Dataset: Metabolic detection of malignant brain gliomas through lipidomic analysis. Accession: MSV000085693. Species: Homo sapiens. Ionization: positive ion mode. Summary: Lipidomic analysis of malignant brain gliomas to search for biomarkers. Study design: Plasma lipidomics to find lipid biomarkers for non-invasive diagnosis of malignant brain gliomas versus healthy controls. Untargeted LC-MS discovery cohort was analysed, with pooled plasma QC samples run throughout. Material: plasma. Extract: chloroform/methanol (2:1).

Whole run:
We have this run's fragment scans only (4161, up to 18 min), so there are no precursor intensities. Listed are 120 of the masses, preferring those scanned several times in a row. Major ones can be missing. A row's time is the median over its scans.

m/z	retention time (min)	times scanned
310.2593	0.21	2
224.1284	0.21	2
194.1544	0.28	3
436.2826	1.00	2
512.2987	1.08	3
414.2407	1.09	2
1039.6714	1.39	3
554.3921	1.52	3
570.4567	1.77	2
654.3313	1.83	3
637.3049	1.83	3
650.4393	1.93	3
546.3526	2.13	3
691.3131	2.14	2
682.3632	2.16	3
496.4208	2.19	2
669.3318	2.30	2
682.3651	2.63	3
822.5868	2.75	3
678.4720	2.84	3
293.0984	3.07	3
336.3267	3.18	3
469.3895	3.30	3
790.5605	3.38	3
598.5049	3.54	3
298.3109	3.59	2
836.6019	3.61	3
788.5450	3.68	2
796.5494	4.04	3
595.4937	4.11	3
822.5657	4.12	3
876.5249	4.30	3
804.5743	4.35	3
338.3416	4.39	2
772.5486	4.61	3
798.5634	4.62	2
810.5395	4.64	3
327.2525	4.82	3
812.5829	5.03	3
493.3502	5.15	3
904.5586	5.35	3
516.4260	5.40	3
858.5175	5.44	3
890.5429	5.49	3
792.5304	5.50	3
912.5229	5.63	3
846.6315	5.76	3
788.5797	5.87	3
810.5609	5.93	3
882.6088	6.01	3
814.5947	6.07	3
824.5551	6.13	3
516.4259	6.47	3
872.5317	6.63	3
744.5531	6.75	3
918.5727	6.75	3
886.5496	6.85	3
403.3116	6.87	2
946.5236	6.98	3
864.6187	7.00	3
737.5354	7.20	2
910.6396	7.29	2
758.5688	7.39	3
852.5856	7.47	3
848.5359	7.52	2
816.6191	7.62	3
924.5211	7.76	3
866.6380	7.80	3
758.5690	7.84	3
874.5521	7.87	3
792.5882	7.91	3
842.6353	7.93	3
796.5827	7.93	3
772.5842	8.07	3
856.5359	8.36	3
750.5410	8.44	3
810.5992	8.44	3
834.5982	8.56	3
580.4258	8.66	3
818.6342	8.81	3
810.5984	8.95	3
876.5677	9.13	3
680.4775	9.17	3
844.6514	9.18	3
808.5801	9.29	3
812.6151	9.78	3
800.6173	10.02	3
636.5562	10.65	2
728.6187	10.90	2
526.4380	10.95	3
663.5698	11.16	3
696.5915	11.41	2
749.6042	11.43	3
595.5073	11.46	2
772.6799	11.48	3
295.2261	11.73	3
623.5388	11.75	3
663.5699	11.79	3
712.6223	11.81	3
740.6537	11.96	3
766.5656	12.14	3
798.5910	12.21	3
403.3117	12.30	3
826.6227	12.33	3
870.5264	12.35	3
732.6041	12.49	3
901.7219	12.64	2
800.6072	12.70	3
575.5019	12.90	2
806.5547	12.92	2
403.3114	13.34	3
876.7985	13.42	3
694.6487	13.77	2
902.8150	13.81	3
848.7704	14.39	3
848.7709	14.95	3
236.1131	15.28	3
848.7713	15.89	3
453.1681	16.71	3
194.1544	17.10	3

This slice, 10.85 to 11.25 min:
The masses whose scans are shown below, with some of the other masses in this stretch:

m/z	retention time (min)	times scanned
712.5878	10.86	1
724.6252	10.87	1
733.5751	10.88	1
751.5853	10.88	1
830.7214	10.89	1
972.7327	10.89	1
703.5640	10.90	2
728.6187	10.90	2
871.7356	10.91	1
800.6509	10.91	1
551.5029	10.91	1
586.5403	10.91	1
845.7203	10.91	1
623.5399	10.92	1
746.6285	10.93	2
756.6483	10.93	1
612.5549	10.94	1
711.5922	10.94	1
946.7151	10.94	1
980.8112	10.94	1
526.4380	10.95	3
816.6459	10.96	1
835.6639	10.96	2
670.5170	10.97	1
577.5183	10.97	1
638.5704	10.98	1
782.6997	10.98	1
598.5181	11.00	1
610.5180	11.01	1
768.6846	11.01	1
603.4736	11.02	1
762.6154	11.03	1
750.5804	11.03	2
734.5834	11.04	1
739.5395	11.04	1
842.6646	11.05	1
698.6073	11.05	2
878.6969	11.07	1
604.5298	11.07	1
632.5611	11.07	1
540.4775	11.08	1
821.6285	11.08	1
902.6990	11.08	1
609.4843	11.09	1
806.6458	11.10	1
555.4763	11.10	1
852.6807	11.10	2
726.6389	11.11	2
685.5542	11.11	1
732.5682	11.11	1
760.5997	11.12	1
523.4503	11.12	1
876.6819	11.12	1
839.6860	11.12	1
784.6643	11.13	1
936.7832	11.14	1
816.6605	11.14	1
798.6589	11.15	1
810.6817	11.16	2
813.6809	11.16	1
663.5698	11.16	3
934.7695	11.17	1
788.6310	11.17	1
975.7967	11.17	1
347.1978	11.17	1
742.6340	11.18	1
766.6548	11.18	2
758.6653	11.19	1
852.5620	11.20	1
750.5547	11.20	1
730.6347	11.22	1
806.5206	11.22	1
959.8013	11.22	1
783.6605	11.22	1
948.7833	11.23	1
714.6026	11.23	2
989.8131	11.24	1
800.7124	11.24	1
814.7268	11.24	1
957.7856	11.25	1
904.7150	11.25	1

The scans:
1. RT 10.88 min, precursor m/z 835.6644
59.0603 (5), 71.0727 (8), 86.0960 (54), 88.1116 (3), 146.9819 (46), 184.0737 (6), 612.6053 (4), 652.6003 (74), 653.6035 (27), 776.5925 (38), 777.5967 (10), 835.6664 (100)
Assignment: Likely the lipid SM 42:2;O2 (C47H93N2O6P, [M+Na]+).
Assigned peaks:
59.0603 C2H7N2+
86.0960 C5H12N+
88.1116 C5H14N+
612.6053 C40H79NNaO+
776.5925 C44H84NNaO6P+ (C3H9N lost)
835.6664 C47H93N2NaO6P+ (precursor)

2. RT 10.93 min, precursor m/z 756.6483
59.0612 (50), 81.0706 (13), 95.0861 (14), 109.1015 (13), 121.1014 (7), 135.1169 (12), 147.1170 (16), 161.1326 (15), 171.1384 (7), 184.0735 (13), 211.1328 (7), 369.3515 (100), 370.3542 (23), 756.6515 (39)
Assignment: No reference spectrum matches. No formula scored well. By mass alone: 161.1326 C12H17+, 147.1170 C11H15+, 135.1169 C10H15+, 121.1014 C9H13+, 109.1015 C8H13+, 95.0861 C7H11+, 81.0706 C6H9+, 59.0612 C2H7N2+.

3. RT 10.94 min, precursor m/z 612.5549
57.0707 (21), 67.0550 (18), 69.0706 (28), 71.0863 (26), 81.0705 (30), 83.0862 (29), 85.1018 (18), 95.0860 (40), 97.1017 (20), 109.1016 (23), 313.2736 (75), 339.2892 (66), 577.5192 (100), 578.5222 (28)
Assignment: The fragments point to diacylglycerol: DG 16:0_18:1, C37H70O5, [M+NH4]+. Double-bond positions are not determined.
Assigned peaks:
57.0707 C4H9+
67.0550 C5H7+
69.0706 C5H9+
71.0863 C5H11+
81.0705 C6H9+
83.0862 C6H11+
85.1018 C6H13+
95.0860 C7H11+
97.1017 C7H13+
109.1016 C8H13+
313.2736 C19H37O3+
339.2892 C21H39O3+
577.5192 C37H69O4+ (H2O + NH3 lost)

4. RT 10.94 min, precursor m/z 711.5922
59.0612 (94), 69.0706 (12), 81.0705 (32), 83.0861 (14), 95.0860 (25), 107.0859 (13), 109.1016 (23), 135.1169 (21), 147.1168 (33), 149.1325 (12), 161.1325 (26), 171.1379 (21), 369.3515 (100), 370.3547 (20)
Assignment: Ion formula probably C46H79O5+. Another ion of the same compound would help confirm this.
Assigned peaks:
69.0706 C5H9+
81.0705 C6H9+
83.0861 C6H11+
95.0860 C7H11+
107.0859 C8H11+
109.1016 C8H13+
135.1169 C10H15+
147.1168 C11H15+
149.1325 C11H17+
161.1325 C12H17+
171.1379 C10H19O2+
369.3515 C27H45+

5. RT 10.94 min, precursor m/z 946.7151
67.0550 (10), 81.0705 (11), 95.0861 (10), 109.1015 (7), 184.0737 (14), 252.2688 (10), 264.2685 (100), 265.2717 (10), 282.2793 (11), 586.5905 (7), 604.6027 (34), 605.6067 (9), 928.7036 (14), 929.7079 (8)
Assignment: C52H100NO13+; most likely C52H99NO13 as [M+H]+. No structure assigned. Likely class: Sphingolipids.
Assigned peaks:
67.0550 C5H7+
81.0705 C6H9+
95.0861 C7H11+
109.1015 C8H13+
252.2688 C17H34N+
264.2685 C18H34N+
282.2793 C18H36NO+
586.5905 C40H76NO+
604.6027 C40H78NO2+

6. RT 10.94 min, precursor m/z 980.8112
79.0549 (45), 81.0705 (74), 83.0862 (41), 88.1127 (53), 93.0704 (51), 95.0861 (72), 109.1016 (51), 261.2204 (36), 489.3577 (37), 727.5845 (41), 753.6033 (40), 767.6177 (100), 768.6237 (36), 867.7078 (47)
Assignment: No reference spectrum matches. No formula scored well. By mass alone: 109.1016 C8H13+, 95.0861 C7H11+, 93.0704 C7H9+, 88.1127 C5H14N+, 83.0862 C6H11+, 81.0705 C6H9+, 79.0549 C6H7+.

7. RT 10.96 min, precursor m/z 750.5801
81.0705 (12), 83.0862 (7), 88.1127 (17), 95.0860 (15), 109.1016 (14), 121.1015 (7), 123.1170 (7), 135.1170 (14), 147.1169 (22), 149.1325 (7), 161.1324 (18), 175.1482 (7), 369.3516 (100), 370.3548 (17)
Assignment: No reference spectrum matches. Candidate ion formulas, none certain: C51H76NO3+ 0.24. By mass alone: 135.1170 C10H15+, 123.1170 C9H15+, 121.1015 C9H13+, 109.1016 C8H13+, 95.0860 C7H11+, 88.1127 C5H14N+, 83.0862 C6H11+, 81.0705 C6H9+.

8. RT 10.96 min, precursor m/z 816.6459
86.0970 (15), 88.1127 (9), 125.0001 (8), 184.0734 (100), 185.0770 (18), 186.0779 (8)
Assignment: Level 3: PC 38:1 | C46H90NO8P | [M+H]+.
Assigned peaks:
86.0970 C5H12N+
88.1127 C5H14N+
125.0001 C2H6O4P+

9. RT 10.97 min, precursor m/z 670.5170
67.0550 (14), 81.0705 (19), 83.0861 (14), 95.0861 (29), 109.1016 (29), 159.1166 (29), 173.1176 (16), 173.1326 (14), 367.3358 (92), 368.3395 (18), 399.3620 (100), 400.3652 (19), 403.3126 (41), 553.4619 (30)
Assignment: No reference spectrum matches. No formula scored well. By mass alone: 109.1016 C8H13+, 95.0861 C7H11+, 83.0861 C6H11+, 81.0705 C6H9+, 67.0550 C5H7+.

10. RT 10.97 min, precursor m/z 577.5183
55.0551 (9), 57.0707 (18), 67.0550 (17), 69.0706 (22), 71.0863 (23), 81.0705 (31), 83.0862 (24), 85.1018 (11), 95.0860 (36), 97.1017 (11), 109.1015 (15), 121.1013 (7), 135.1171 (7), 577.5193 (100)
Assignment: Elutes with scan 3, and the two masses fit one molecule, C37H70O5, as [M+NH4]+ there and [M+H-H2O]+ here. The ion is then C37H69O4+.
Assigned peaks:
55.0551 C4H7+
57.0707 C4H9+
67.0550 C5H7+
69.0706 C5H9+
71.0863 C5H11+
81.0705 C6H9+
83.0862 C6H11+
85.1018 C6H13+
95.0860 C7H11+
97.1017 C7H13+
109.1015 C8H13+
121.1013 C9H13+
135.1171 C10H15+
577.5193 C37H69O4+ (precursor)

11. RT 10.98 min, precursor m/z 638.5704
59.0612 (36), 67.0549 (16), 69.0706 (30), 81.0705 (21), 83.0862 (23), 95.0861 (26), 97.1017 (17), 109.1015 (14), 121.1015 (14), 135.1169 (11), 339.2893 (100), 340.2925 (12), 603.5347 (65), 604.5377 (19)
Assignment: diacylglycerol; DG 18:1_18:1; C39H72O5; [M+NH4]+.
Assigned peaks:
67.0549 C5H7+
69.0706 C5H9+
81.0705 C6H9+
83.0862 C6H11+
95.0861 C7H11+
97.1017 C7H13+
109.1015 C8H13+
121.1015 C9H13+
135.1169 C10H15+
339.2893 C21H39O3+
603.5347 C39H71O4+ (H2O + NH3 lost)

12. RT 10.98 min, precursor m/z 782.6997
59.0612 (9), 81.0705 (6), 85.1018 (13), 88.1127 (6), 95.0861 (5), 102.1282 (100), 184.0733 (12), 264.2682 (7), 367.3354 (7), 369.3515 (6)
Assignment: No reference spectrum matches. No formula scored well. By mass alone: 102.1282 C6H16N+, 88.1127 C5H14N+, 85.1018 C6H13+, 81.0705 C6H9+, 59.0612 C2H7N2+.

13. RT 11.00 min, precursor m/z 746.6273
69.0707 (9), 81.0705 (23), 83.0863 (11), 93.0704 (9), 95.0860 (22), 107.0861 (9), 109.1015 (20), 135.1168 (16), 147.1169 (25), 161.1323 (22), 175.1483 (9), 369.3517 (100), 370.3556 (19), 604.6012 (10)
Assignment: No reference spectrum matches. Candidate ion formulas, none certain: C46H84NO6+ 0.66. The first would be C46H80O6 as [M+NH4]+. If C46H84NO6+: assigned ions: 604.6012 C40H78NO2+, 369.3517 C27H45+, 175.1483 C13H19+, 161.1323 C12H17+, 147.1169 C11H15+, 135.1168 C10H15+, 109.1015 C8H13+, 107.0861 C8H11+, 95.0860 C7H11+, 93.0704 C7H9+, 83.0863 C6H11+, 81.0705 C6H9+, 69.0707 C5H9+.

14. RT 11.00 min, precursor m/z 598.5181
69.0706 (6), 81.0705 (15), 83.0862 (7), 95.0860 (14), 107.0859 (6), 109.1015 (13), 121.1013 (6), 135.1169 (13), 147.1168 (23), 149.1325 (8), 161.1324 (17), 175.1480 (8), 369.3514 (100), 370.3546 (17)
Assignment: Tentatively the lipid CE 12:2;O (C39H64O3, [M+NH4]+).
Assigned peaks:
69.0706 C5H9+
81.0705 C6H9+
83.0862 C6H11+
95.0860 C7H11+
107.0859 C8H11+
109.1015 C8H13+
121.1013 C9H13+
135.1169 C10H15+
147.1168 C11H15+
149.1325 C11H17+
161.1324 C12H17+
175.1480 C13H19+
369.3514 C27H45+

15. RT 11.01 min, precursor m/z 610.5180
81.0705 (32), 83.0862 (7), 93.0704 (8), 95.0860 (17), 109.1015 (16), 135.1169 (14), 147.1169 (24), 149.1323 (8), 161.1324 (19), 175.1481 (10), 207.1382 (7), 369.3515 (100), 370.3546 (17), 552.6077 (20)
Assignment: C40H68NO3+; most likely C40H64O3 as [M+NH4]+. No structure assigned. Likely class: Steroids and steroid derivatives.
Chance of each structure for C40H64O3 [M+NH4]+:
CCCCCc1cc(C)c(CCC(=O)OC2CCC3(C)C(=CCC4C3CCC3(C)C(C(C)CCCC(C)C)CCC43)C2)o1 8%
CCCc1cc(C)c(CCCCC(=O)OC2CCC3(C)C(=CCC4C3CCC3(C)C(C(C)CCCC(C)C)CCC43)C2)o1 (in silico) 3%
something else 89%
Assigned peaks:
81.0705 C6H9+
83.0862 C6H11+
93.0704 C7H9+
95.0860 C7H11+
109.1015 C8H13+
135.1169 C10H15+
147.1169 C11H15+
149.1323 C11H17+
161.1324 C12H17+
175.1481 C13H19+
207.1382 C13H19O2+
369.3515 C27H45+

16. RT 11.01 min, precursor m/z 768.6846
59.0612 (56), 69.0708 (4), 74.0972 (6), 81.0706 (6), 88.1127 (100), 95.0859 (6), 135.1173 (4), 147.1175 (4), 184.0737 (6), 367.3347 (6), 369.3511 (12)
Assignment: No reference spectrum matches. No formula scored well. By mass alone: 95.0859 C7H11+, 88.1127 C5H14N+, 81.0706 C6H9+, 74.0972 C4H12N+, 59.0612 C2H7N2+.

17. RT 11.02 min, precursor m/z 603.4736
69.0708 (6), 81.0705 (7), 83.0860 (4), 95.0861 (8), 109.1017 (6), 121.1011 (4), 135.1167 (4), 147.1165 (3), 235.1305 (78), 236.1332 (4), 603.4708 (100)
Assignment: Elutes with scan 14, and together they fit one molecule, C39H64O3, as [M+NH4]+ there and [M+Na]+ here. Without that clue: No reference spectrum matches. Candidate ion formulas, none certain: C36H63N2O5+ 0.22. By mass alone: 109.1017 C8H13+, 95.0861 C7H11+, 83.0860 C6H11+, 81.0705 C6H9+, 69.0708 C5H9+.

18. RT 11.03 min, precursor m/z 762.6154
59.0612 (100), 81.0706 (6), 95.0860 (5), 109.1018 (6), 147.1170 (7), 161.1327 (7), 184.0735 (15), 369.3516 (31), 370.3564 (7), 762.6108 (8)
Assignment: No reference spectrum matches. No formula scored well. By mass alone: 161.1327 C12H17+, 147.1170 C11H15+, 109.1018 C8H13+, 81.0706 C6H9+, 59.0612 C2H7N2+.

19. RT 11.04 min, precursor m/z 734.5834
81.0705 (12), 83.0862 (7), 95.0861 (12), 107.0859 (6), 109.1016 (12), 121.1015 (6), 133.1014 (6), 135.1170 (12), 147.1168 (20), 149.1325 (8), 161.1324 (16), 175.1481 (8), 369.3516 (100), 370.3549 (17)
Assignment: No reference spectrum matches. No formula scored well. By mass alone: 149.1325 C11H17+, 135.1170 C10H15+, 133.1014 C10H13+, 121.1015 C9H13+, 109.1016 C8H13+, 107.0859 C8H11+, 95.0861 C7H11+, 83.0862 C6H11+, 81.0705 C6H9+.

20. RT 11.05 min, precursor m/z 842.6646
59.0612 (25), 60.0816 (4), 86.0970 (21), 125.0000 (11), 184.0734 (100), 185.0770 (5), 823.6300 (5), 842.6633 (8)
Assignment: PC 40:2, C48H92NO8P, [M+H]+; phosphatidylcholine by its class-specific fragments.
Assigned peaks:
60.0816 C3H10N+
86.0970 C5H12N+
125.0000 C2H6O4P+
842.6633 C48H93NO8P+ (precursor)

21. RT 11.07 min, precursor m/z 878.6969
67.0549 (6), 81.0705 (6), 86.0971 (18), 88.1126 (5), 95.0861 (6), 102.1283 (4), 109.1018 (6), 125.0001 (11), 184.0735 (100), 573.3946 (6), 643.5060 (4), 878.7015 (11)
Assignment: ether phosphatidylcholine; PC O-44:5; C52H96NO7P; [M+H]+.
Assigned peaks:
67.0549 C5H7+
81.0705 C6H9+
86.0971 C5H12N+
88.1126 C5H14N+
95.0861 C7H11+
102.1283 C6H16N+
109.1018 C8H13+
125.0001 C2H6O4P+
573.3946 C31H58O7P+
643.5060 C37H72O6P+
878.7015 C52H97NO7P+ (precursor)

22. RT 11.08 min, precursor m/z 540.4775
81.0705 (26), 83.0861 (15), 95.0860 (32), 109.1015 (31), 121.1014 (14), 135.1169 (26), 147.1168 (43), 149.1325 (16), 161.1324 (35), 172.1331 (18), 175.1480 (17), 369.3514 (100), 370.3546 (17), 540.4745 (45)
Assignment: C36H62NO2+; most likely C36H61NO2 as [M+H]+. No structure assigned.
Chance of each structure for C36H61NO2 [M+H]+:
CC(C)CCCC(C)C1CCC2C3CC=C4CC(NCC5(CC(=O)O)CCCCC5)CCC4(C)C3CCC12C (in silico) 9%
CC(C)CCCC(C)C1CCC2C3CC=C4CC(OC(=O)CC5(CN)CCCCC5)CCC4(C)C3CCC12C (in silico) 6%
something else 85%
Assigned peaks:
81.0705 C6H9+
83.0861 C6H11+
95.0860 C7H11+
109.1015 C8H13+
121.1014 C9H13+
135.1169 C10H15+
147.1168 C11H15+
149.1325 C11H17+
161.1324 C12H17+
172.1331 C9H18NO2+
175.1480 C13H19+
369.3514 C27H45+
540.4745 C36H62NO2+ (precursor)

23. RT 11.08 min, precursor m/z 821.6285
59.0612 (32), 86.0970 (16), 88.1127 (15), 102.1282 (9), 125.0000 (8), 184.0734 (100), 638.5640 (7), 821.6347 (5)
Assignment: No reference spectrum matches. No formula scored well. By mass alone: 102.1282 C6H16N+, 88.1127 C5H14N+, 86.0970 C5H12N+, 59.0612 C2H7N2+.

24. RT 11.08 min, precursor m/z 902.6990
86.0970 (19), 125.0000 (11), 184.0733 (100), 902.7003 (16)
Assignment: C54H97NO7P+; most likely C54H96NO7P as [M+H]+. No structure assigned.
Assigned peaks:
86.0970 C5H12N+
125.0000 C2H6O4P+
902.7003 C54H97NO7P+ (precursor)

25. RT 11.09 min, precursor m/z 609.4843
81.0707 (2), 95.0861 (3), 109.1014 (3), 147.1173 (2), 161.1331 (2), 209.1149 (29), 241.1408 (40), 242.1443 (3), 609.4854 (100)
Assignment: C38H66NaO4+; most likely C38H66O4 as [M+Na]+. No structure assigned. Likely class: Steroids and steroid derivatives.
Assigned peaks:
81.0707 C6H9+
95.0861 C7H11+
109.1014 C8H13+
147.1173 C11H15+
161.1331 C12H17+
209.1149 C10H18NaO3+
241.1408 C11H22NaO4+
609.4854 C38H66NaO4+ (precursor)

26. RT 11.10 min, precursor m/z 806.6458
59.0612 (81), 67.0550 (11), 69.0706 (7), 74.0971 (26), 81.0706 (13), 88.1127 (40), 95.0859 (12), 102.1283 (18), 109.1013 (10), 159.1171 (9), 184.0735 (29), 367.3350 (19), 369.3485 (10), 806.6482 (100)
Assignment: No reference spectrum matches. No formula scored well. By mass alone: 159.1171 C12H15+, 109.1013 C8H13+, 102.1283 C6H16N+, 95.0859 C7H11+, 88.1127 C5H14N+, 81.0706 C6H9+, 74.0971 C4H12N+, 69.0706 C5H9+, 67.0550 C5H7+, 59.0612 C2H7N2+.

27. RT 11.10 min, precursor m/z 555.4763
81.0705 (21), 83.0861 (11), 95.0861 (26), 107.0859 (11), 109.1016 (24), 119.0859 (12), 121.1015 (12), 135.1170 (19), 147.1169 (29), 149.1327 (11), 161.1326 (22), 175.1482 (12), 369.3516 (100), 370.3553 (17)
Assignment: C37H63O3+; most likely C37H62O3 as [M+H]+. No structure assigned. Likely class: Steroids and steroid derivatives.
Assigned peaks:
81.0705 C6H9+
83.0861 C6H11+
95.0861 C7H11+
107.0859 C8H11+
109.1016 C8H13+
119.0859 C9H11+
121.1015 C9H13+
135.1170 C10H15+
147.1169 C11H15+
149.1327 C11H17+
161.1326 C12H17+
175.1482 C13H19+
369.3516 C27H45+

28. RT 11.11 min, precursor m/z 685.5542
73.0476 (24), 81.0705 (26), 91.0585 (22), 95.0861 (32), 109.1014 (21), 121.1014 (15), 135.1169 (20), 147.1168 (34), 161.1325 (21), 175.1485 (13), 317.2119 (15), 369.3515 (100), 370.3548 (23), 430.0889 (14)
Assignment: Ion formula probably C45H74NaO3+.
Assigned peaks:
81.0705 C6H9+
95.0861 C7H11+
109.1014 C8H13+
121.1014 C9H13+
135.1169 C10H15+
147.1168 C11H15+
161.1325 C12H17+
175.1485 C13H19+

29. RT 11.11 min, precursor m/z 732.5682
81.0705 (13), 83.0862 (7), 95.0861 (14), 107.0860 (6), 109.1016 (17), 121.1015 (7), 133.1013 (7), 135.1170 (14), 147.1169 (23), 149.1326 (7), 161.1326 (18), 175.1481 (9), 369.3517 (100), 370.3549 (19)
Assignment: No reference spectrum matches. No formula scored well. By mass alone: 149.1326 C11H17+, 147.1169 C11H15+, 135.1170 C10H15+, 133.1013 C10H13+, 121.1015 C9H13+, 109.1016 C8H13+, 107.0860 C8H11+, 95.0861 C7H11+, 83.0862 C6H11+, 81.0705 C6H9+.

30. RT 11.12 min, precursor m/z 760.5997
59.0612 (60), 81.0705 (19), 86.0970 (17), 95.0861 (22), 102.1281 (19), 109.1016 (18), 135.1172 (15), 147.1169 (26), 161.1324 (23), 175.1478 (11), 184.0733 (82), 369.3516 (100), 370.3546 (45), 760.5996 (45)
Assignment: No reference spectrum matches. No formula scored well. By mass alone: 147.1169 C11H15+, 135.1172 C10H15+, 109.1016 C8H13+, 102.1281 C6H16N+, 95.0861 C7H11+, 86.0970 C5H12N+, 81.0705 C6H9+, 59.0612 C2H7N2+.

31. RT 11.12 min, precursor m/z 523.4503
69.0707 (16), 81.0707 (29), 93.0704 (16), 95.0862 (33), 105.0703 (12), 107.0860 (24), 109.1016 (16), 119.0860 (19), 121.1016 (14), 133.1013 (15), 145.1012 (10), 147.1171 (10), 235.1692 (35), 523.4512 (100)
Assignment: Ion formula probably C36H59O2+. Another ion of the same compound would help confirm this.
Assigned peaks:
69.0707 C5H9+
81.0707 C6H9+
93.0704 C7H9+
95.0862 C7H11+
105.0703 C8H9+
107.0860 C8H11+
109.1016 C8H13+
119.0860 C9H11+
121.1016 C9H13+
133.1013 C10H13+
145.1012 C11H13+
147.1171 C11H15+
235.1692 C15H23O2+
523.4512 C36H59O2+ (precursor)

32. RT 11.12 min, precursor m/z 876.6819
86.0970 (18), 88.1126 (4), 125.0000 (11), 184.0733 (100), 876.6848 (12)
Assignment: Lipid: PC O-44:6 (C52H94NO7P, [M+H]+).
Assigned peaks:
86.0970 C5H12N+
88.1126 C5H14N+
125.0000 C2H6O4P+
876.6848 C52H95NO7P+ (precursor)

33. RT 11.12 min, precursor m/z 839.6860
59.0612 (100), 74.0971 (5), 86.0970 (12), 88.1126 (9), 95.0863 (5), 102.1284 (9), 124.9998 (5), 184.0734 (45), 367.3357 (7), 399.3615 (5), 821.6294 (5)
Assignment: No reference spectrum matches. No formula scored well. By mass alone: 102.1284 C6H16N+, 95.0863 C7H11+, 88.1126 C5H14N+, 86.0970 C5H12N+, 59.0612 C2H7N2+.

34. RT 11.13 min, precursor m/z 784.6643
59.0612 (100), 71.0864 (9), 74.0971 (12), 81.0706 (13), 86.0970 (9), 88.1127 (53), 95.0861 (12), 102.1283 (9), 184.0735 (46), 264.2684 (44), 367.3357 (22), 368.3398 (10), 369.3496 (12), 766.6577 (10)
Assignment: HexCer 18:1;O2/22:0, C46H89NO8, [M+H]+; hexosylceramide by its class-specific fragments.
Assigned peaks:
71.0864 C5H11+
74.0971 C4H12N+
81.0706 C6H9+
88.1127 C5H14N+
95.0861 C7H11+
102.1283 C6H16N+
264.2684 C18H34N+
367.3357 C27H43+
766.6577 C46H88NO7+ (H2O lost)

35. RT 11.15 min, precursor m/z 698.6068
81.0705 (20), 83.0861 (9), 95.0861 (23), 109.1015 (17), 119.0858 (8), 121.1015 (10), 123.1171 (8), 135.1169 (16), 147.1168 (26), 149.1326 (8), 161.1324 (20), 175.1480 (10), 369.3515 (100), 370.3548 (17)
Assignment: C45H80NO4+; most likely C45H76O4 as [M+NH4]+. No structure assigned.
Assigned peaks:
81.0705 C6H9+
83.0861 C6H11+
95.0861 C7H11+
109.1015 C8H13+
119.0858 C9H11+
121.1015 C9H13+
123.1171 C9H15+
135.1169 C10H15+
147.1168 C11H15+
149.1326 C11H17+
161.1324 C12H17+
175.1480 C13H19+
369.3515 C27H45+

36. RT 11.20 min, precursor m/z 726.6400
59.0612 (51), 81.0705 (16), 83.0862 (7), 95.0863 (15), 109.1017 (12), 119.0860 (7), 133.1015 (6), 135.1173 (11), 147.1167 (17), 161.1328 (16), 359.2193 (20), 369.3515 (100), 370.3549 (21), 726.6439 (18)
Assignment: C47H84NO4+; most likely C47H80O4 as [M+NH4]+. No structure assigned. Likely class: Steroids and steroid derivatives.
Assigned peaks:
81.0705 C6H9+
83.0862 C6H11+
95.0863 C7H11+
109.1017 C8H13+
119.0860 C9H11+
133.1015 C10H13+
135.1173 C10H15+
147.1167 C11H15+
161.1328 C12H17+
369.3515 C27H45+
726.6439 C47H84NO4+ (precursor)

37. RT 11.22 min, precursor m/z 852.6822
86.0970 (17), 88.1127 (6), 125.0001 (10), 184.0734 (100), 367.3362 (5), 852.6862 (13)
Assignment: [M+H]+ of PC O-42:4, C50H94NO7P (rule-based lipid annotation).
Assigned peaks:
86.0970 C5H12N+
88.1127 C5H14N+
125.0001 C2H6O4P+
367.3362 C27H43+
852.6862 C50H95NO7P+ (precursor)

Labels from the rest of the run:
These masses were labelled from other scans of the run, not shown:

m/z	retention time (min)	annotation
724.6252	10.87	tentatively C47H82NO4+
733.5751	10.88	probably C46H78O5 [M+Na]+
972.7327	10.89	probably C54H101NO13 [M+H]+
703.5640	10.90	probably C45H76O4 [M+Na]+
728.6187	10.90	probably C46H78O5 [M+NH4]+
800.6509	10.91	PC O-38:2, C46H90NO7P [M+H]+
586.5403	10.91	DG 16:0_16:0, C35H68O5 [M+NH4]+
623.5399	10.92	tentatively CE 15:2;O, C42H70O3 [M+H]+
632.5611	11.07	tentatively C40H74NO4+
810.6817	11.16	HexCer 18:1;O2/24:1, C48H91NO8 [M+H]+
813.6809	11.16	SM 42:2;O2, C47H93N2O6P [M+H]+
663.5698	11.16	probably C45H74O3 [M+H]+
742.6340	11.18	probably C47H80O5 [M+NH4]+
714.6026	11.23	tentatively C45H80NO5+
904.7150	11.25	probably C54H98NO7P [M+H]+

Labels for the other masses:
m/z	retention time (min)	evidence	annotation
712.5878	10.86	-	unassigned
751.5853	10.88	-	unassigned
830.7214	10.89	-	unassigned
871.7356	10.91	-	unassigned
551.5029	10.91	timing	probably [M+H-H2O]+ of the molecule that gives 586.5403 (DG 16:0_16:0)
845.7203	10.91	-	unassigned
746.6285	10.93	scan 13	unassigned
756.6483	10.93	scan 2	unassigned
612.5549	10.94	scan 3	DG 16:0_18:1, C37H70O5 [M+NH4]+
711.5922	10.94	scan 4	tentatively C46H79O5+
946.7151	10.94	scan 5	probably C52H99NO13 [M+H]+
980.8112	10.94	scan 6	unassigned
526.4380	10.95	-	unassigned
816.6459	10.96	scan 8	PC 38:1, C46H90NO8P [M+H]+
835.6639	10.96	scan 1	likely SM 42:2;O2, C47H93N2O6P [M+Na]+
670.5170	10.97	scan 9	unassigned
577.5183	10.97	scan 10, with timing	probably [M+H-H2O]+ of the molecule that gives 612.5549 (DG 16:0_18:1)
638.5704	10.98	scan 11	DG 18:1_18:1, C39H72O5 [M+NH4]+
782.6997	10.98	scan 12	unassigned
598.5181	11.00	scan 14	tentatively CE 12:2;O, C39H64O3 [M+NH4]+
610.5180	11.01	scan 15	probably C40H64O3 [M+NH4]+
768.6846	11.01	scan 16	unassigned
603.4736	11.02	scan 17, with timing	probably [M+Na]+ of the molecule that gives 598.5181 (tentatively CE 12:2;O)
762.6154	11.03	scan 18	unassigned
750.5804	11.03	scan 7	unassigned
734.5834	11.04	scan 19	unassigned
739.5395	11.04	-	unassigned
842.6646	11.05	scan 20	PC 40:2, C48H92NO8P [M+H]+
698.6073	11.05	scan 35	probably C45H76O4 [M+NH4]+
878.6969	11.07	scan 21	PC O-44:5, C52H96NO7P [M+H]+
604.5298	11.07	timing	probably [M+NH4]+ of the molecule that gives 609.4843 (C38H66O4)
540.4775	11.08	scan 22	probably C36H61NO2 [M+H]+
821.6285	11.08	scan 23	unassigned
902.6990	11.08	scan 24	probably C54H96NO7P [M+H]+
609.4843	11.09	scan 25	probably C38H66O4 [M+Na]+
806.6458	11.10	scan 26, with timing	probably [M+Na]+ of the molecule that gives 784.6643 (HexCer 18:1;O2/22:0)
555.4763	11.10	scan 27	probably C37H62O3 [M+H]+
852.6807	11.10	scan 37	PC O-42:4, C50H94NO7P [M+H]+
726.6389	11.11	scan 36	probably C47H80O4 [M+NH4]+
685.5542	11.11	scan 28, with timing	probably [M+Na]+ of the molecule that gives 663.5698 (C45H74O3)
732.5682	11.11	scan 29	unassigned
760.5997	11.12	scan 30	unassigned
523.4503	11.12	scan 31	tentatively C36H59O2+
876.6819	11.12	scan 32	PC O-44:6, C52H94NO7P [M+H]+
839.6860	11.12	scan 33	unassigned
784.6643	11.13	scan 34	HexCer 18:1;O2/22:0, C46H89NO8 [M+H]+
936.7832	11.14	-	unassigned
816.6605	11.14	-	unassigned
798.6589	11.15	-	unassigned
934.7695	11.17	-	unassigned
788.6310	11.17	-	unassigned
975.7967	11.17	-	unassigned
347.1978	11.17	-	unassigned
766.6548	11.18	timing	probably [M+H-H2O]+ of the molecule that gives 784.6643 (HexCer 18:1;O2/22:0)
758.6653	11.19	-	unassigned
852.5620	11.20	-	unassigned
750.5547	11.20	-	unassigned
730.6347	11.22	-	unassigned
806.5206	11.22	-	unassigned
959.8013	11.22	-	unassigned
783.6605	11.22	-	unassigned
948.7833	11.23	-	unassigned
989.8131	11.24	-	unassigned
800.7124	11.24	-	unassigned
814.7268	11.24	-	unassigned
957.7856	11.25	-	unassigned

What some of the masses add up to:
- At 10.91 min, 2 masses probably come from one molecule, DG 16:0_16:0 (C35H68O5): 586.5403 [M+NH4]+ and 551.5029 [M+H-H2O]+.
- At 10.94 min, 2 masses probably come from one molecule, DG 16:0_18:1 (C37H70O5): 612.5549 [M+NH4]+ and 577.5183 [M+H-H2O]+.
- At 11.00 min, 2 masses probably come from one molecule, tentatively CE 12:2;O (C39H64O3): 598.5181 [M+NH4]+ and 603.4736 [M+Na]+.
- At 11.09 min, 2 masses probably come from one molecule, C38H66O4: 609.4843 [M+Na]+ and 604.5298 [M+NH4]+.
- At 11.13 min, 3 masses probably come from one molecule, HexCer 18:1;O2/22:0 (C46H89NO8): 784.6643 [M+H]+, 806.6458 [M+Na]+ and 766.6548 [M+H-H2O]+.
- At 11.16 min, 2 masses probably come from one molecule, C45H74O3: 663.5698 [M+H]+ and 685.5542 [M+Na]+.